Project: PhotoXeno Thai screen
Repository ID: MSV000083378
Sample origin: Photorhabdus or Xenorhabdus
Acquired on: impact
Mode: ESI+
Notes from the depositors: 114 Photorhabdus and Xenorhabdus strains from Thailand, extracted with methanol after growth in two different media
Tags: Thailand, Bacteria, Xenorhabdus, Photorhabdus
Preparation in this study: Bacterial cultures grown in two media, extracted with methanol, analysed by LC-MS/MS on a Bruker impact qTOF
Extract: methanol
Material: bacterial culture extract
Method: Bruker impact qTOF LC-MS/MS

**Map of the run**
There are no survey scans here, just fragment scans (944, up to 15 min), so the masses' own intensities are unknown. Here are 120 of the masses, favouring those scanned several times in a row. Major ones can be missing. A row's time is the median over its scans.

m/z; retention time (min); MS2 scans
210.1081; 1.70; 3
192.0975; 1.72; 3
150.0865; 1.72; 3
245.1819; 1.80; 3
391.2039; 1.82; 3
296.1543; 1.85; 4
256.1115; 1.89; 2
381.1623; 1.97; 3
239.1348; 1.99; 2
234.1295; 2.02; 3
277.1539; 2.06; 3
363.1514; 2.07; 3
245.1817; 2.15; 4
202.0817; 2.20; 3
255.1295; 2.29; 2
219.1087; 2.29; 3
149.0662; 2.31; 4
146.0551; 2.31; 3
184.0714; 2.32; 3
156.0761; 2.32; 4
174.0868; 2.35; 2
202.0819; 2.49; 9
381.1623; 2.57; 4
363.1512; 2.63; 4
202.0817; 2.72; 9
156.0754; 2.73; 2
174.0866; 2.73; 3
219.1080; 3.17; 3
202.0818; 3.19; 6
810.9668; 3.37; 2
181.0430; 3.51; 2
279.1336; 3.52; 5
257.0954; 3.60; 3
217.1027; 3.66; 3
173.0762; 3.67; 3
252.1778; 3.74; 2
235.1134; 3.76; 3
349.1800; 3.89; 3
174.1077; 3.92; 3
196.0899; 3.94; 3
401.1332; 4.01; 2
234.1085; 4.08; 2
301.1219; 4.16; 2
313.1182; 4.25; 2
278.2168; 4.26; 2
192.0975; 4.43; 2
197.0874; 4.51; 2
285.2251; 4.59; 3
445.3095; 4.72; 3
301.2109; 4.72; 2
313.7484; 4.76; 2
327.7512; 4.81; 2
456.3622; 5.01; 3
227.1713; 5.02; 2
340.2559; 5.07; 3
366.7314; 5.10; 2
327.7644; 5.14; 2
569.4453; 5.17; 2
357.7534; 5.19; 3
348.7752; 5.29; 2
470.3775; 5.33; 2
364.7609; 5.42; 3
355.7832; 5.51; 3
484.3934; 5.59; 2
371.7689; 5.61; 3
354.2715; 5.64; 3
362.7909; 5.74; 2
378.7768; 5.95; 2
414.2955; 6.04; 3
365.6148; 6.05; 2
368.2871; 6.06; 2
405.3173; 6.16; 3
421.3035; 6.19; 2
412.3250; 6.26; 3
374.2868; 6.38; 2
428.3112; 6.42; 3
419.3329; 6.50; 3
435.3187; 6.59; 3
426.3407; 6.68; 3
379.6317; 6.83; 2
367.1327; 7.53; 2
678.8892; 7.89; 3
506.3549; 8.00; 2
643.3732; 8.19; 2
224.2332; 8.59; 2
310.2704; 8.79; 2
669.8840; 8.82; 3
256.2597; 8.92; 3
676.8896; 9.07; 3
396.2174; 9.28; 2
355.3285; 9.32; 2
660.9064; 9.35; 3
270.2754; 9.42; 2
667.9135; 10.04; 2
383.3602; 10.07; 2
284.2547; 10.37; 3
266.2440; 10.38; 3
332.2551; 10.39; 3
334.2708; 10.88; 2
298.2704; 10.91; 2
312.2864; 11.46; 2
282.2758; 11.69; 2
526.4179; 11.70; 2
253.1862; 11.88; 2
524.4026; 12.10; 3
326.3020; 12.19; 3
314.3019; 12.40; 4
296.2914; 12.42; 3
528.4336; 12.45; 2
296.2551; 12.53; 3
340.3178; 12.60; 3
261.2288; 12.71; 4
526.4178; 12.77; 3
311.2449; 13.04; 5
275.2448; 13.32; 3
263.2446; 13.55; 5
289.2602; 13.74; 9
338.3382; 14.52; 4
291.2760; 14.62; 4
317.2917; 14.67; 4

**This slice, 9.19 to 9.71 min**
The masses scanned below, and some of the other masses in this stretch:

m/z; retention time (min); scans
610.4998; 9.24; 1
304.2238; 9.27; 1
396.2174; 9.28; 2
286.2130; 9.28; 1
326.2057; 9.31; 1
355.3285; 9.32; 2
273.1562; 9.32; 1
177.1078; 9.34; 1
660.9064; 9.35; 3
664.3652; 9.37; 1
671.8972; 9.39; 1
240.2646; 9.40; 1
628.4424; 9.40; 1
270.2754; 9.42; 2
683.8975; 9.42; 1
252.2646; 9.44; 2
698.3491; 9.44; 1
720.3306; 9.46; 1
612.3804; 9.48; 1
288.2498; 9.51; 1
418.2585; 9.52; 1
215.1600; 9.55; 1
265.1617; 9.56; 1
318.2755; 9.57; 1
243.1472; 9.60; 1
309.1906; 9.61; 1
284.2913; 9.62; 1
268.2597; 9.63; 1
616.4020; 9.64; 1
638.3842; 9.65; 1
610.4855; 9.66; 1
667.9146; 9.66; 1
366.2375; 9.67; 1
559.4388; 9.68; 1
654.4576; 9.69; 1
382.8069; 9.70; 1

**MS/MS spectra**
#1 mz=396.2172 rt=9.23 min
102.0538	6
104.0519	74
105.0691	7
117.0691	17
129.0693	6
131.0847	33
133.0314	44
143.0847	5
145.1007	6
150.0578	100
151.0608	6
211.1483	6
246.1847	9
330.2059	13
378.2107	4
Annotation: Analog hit: 3-hydroxydecanoyl methionine | CCCCCCCC(O)CC(=O)NC(CCSC)C(=O)O | [M+H]+ | delta +76.0313 | +C6H4. (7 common, 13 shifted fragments) Formula C21H33NO4S, [M+H]+. The formula is firmer than the structure.
Annotated peaks:
- m/z 102.0538 C4H8NO2+
- m/z 104.0519 C4H10NS+
- m/z 131.0847 C10H11+
- m/z 133.0314 C5H9O2S+
- m/z 143.0847 C11H11+
- m/z 145.1007 C11H13+
- m/z 150.0578 C5H12NO2S+
- m/z 378.2107 C21H32NO3S+

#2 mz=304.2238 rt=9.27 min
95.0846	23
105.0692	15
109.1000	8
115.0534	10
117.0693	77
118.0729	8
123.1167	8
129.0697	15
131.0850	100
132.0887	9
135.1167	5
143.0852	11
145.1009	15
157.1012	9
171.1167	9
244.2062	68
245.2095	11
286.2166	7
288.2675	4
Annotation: The ion is C19H30NO2+.
Annotated peaks:
- m/z 95.0846 C7H11+
- m/z 105.0692 C8H9+
- m/z 109.1000 C8H13+
- m/z 115.0534 C9H7+
- m/z 117.0693 C9H9+
- m/z 123.1167 C9H15+
- m/z 129.0697 C10H9+
- m/z 131.0850 C10H11+
- m/z 135.1167 C10H15+
- m/z 143.0852 C11H11+
- m/z 145.1009 C11H13+
- m/z 157.1012 C12H13+
- m/z 171.1167 C13H15+
- m/z 244.2062 C17H26N+
- m/z 286.2166 C19H28NO+

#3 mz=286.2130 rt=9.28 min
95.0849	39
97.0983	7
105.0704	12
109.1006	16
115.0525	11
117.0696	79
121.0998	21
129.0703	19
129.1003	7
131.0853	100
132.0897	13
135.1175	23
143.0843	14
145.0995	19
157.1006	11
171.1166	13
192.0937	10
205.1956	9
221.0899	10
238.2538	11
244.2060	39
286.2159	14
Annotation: Best ion formula, uncertain: C19H28NO+.
Annotated peaks:
- m/z 95.0849 C7H11+
- m/z 105.0704 C8H9+
- m/z 109.1006 C8H13+
- m/z 115.0525 C9H7+
- m/z 117.0696 C9H9+
- m/z 121.0998 C9H13+
- m/z 129.0703 C10H9+
- m/z 131.0853 C10H11+
- m/z 135.1175 C10H15+
- m/z 143.0843 C11H11+
- m/z 145.0995 C11H13+
- m/z 157.1006 C12H13+
- m/z 171.1166 C13H15+
- m/z 205.1956 C15H25+
- m/z 244.2060 C17H26N+
- m/z 286.2159 precursor

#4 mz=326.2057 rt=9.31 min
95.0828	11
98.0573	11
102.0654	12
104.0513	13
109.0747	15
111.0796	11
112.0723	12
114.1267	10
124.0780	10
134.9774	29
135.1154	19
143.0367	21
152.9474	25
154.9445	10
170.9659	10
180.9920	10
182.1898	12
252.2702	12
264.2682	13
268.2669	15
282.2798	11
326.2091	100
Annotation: The ion is C19H29NNaO2+. Another ion of the same compound would help confirm this.

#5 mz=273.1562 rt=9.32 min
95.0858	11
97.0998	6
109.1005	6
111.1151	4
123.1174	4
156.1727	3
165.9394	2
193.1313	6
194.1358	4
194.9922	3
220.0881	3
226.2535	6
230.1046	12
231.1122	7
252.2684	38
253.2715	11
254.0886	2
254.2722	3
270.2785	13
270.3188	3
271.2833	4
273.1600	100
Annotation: Fragments with one fitting formula: 123.1174 C9H15+, 111.1151 C8H15+, 97.0998 C7H13+, 95.0858 C7H11+. Formula: undetermined. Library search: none.

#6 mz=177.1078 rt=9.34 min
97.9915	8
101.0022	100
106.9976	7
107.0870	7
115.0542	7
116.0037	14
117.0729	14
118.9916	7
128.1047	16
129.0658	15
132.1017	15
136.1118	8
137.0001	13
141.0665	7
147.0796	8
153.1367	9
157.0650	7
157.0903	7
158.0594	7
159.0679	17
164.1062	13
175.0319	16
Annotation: Formula: undetermined. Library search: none.

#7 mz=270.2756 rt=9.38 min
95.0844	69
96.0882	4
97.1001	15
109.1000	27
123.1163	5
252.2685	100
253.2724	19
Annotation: Best ion formula, uncertain: C17H36NO+. A better scan would help confirm this.
Annotated peaks:
- m/z 95.0844 C7H11+
- m/z 97.1001 C7H13+
- m/z 109.1000 C8H13+
- m/z 123.1163 C9H15+
- m/z 252.2685 C17H34N+

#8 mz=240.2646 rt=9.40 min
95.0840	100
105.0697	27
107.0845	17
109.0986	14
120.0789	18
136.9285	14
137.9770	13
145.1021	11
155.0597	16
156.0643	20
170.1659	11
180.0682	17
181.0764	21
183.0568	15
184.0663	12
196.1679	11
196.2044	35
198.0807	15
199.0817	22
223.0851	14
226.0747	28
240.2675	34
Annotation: Formula candidates: C16H34N+, score 0.13. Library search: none.

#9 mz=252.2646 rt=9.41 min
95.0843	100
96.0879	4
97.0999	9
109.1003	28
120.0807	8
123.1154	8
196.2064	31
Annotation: Fragments with one fitting formula: 97.0999 C7H13+. Formula candidates: C17H34N+, score 0.41. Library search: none.

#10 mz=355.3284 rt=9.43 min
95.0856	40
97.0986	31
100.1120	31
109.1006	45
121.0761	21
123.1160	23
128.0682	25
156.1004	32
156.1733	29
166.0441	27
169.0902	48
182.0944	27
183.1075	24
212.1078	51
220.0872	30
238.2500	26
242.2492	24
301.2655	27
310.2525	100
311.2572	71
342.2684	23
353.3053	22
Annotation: Fragments with one fitting formula: 156.1733 C10H22N+, 100.1120 C6H14N+, 95.0856 C7H11+. Formula: undetermined. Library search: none.

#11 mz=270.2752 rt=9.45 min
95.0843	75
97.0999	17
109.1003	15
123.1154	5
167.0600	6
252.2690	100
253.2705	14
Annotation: Best ion formula, uncertain: C17H36NO+. A better scan would help confirm this.
Annotated peaks:
- m/z 95.0843 C7H11+
- m/z 97.0999 C7H13+
- m/z 109.1003 C8H13+
- m/z 123.1154 C9H15+
- m/z 252.2690 C17H34N+

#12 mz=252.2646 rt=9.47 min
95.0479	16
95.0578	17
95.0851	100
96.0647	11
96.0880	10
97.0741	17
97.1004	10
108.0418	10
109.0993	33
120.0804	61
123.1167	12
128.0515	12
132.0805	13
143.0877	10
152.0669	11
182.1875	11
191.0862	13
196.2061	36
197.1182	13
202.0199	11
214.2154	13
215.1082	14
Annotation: Formula candidates: C17H34N+, score 0.31. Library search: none.

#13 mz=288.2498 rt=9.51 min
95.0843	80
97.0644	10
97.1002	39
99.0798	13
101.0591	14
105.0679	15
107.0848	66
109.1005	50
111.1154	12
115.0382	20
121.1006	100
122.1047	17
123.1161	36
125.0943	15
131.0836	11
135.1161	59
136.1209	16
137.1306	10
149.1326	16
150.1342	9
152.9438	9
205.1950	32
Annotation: Best ion formula, uncertain: C16H34NO3+.
Annotated peaks:
- m/z 95.0843 C7H11+
- m/z 97.0644 C6H9O+
- m/z 97.1002 C7H13+
- m/z 99.0798 C6H11O+
- m/z 101.0591 C5H9O2+
- m/z 105.0679 C8H9+
- m/z 107.0848 C8H11+
- m/z 109.1005 C8H13+
- m/z 111.1154 C8H15+
- m/z 115.0382 C5H7O3+
- m/z 121.1006 C9H13+
- m/z 123.1161 C9H15+
- m/z 125.0943 C8H13O+
- m/z 131.0836 C10H11+
- m/z 135.1161 C10H15+
- m/z 137.1306 C10H17+
- m/z 149.1326 C11H17+
- m/z 205.1950 C15H25+

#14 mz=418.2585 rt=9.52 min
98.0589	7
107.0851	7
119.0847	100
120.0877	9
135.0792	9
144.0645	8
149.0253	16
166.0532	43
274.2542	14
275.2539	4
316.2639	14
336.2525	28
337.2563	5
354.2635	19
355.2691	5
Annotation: Formula candidates: C21H40NO5S+, score 0.77. Top candidate: [M+H]+ of C21H39NO5S. If C21H40NO5S+: fragment formulas: 354.2635 C20H36NO4+, 275.2539 C16H35O3+, 166.0532 C5H12NO3S+, 149.0253 C5H9O3S+, 144.0645 C6H10NO3+, 135.0792 C9H11O+, 119.0847 C9H11+, 107.0851 C8H11+, 98.0589 C5H8NO+. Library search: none.

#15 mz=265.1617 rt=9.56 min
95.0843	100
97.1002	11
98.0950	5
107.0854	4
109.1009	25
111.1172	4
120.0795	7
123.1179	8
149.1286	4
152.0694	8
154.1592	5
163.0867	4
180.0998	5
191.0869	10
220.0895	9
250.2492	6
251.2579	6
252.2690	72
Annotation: Fragments with one fitting formula: 123.1179 C9H15+, 97.1002 C7H13+. Formula: undetermined. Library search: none.

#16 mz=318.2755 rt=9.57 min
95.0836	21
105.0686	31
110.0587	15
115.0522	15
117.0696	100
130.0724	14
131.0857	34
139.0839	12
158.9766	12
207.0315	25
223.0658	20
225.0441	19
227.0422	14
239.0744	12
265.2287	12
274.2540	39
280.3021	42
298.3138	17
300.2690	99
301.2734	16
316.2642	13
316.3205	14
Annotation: Best ion formula, uncertain: C21H36NO+.
Annotated peaks:
- m/z 95.0836 C7H11+
- m/z 105.0686 C8H9+
- m/z 110.0587 C6H8NO+
- m/z 115.0522 C9H7+
- m/z 117.0696 C9H9+
- m/z 131.0857 C10H11+
- m/z 274.2540 C19H32N+
- m/z 300.2690 C21H34N+

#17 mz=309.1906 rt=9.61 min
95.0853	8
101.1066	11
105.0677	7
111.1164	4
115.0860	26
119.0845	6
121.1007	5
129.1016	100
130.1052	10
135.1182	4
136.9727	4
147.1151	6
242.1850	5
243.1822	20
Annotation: Fragments with one fitting formula: 115.0860 C5H11N2O+, 101.1066 C5H13N2+. Formula candidates: C15H25N4O3+, score 0.23. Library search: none.

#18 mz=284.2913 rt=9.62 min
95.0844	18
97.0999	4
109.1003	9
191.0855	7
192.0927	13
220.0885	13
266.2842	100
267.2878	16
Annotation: Ion C18H38NO+, likely [M+H]+ of C18H37NO; structure open.
Annotated peaks:
- m/z 95.0844 C7H11+
- m/z 97.0999 C7H13+
- m/z 109.1003 C8H13+
- m/z 266.2842 C18H36N+

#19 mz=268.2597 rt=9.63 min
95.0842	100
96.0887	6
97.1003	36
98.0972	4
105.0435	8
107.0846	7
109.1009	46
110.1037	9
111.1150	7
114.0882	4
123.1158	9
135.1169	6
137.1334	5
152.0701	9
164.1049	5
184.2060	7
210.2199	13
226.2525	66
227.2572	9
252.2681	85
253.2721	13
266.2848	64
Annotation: Fragments with one fitting formula: 111.1150 C8H15+, 97.1003 C7H13+. Formula candidates: C17H34NO+, score 0.40. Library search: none.

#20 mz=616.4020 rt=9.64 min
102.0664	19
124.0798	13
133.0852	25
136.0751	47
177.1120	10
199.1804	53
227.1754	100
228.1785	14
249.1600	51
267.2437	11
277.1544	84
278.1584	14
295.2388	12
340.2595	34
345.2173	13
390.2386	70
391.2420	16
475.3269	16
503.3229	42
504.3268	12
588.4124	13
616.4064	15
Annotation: Ion C33H54N5O6+, likely [M+H]+ of C33H53N5O6; structure open. Class: Carboxylic acids and derivatives.
Annotated peaks:
- m/z 102.0664 C3H8N3O+
- m/z 136.0751 C8H10NO+
- m/z 199.1804 C11H23N2O+
- m/z 267.2437 C16H31N2O+
- m/z 345.2173 C20H29N2O3+
- m/z 390.2386 C21H32N3O4+
- m/z 588.4124 C32H54N5O5+
- m/z 616.4064 precursor

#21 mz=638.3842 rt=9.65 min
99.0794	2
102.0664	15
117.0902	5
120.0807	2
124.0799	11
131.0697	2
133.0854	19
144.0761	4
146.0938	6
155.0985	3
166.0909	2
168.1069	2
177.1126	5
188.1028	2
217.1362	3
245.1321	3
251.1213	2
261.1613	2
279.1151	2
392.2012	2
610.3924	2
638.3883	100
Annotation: Comes out with scan 20, and together they fit one molecule, C33H53N5O6, as [M+H]+ there and [M+Na]+ here. So this ion is probably C33H53N5NaO6+.
Annotated peaks:
- m/z 99.0794 C6H11O+
- m/z 102.0664 C3H8N3O+
- m/z 117.0902 C6H13O2+
- m/z 120.0807 C8H10N+
- m/z 131.0697 C6H11O3+
- m/z 610.3924 C32H53N5NaO5+
- m/z 638.3883 precursor

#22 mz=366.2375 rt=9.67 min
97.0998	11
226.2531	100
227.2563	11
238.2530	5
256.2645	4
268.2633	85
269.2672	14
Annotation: Mass differences fit H3PO4 to 268.2633. Fragments with one fitting formula: 97.0998 C7H13+. Formula: undetermined. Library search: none.

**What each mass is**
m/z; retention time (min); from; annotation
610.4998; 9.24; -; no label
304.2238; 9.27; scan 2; C19H30NO2+
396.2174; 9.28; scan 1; probably C21H33NO4S [M+H]+
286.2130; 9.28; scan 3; tentatively C19H28NO+
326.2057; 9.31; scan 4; probably C19H29NNaO2+
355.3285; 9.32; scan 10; no label
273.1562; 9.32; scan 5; no label
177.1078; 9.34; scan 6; no label
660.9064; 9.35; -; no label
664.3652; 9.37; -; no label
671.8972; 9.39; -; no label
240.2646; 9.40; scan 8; no label
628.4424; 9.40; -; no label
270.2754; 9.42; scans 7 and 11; tentatively C17H36NO+
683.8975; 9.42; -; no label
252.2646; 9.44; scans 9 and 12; no label
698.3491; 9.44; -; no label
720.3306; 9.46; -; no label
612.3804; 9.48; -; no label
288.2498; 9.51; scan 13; tentatively C16H34NO3+
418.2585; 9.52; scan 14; no label
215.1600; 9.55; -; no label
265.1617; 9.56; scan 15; no label
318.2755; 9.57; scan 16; tentatively C21H36NO+
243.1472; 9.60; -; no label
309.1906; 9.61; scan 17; no label
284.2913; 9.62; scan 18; probably C18H37NO [M+H]+
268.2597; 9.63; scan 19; no label
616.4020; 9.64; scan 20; probably C33H53N5O6 [M+H]+
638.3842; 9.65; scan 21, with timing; probably [M+Na]+ of the molecule that gives 616.4020 (C33H53N5O6)
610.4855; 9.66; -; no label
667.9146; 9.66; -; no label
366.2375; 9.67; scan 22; no label
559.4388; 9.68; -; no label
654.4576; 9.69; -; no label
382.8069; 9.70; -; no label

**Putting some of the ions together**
- At 9.64 min, 2 masses probably come from one molecule, C33H53N5O6: 616.4020 [M+H]+ and 638.3842 [M+Na]+.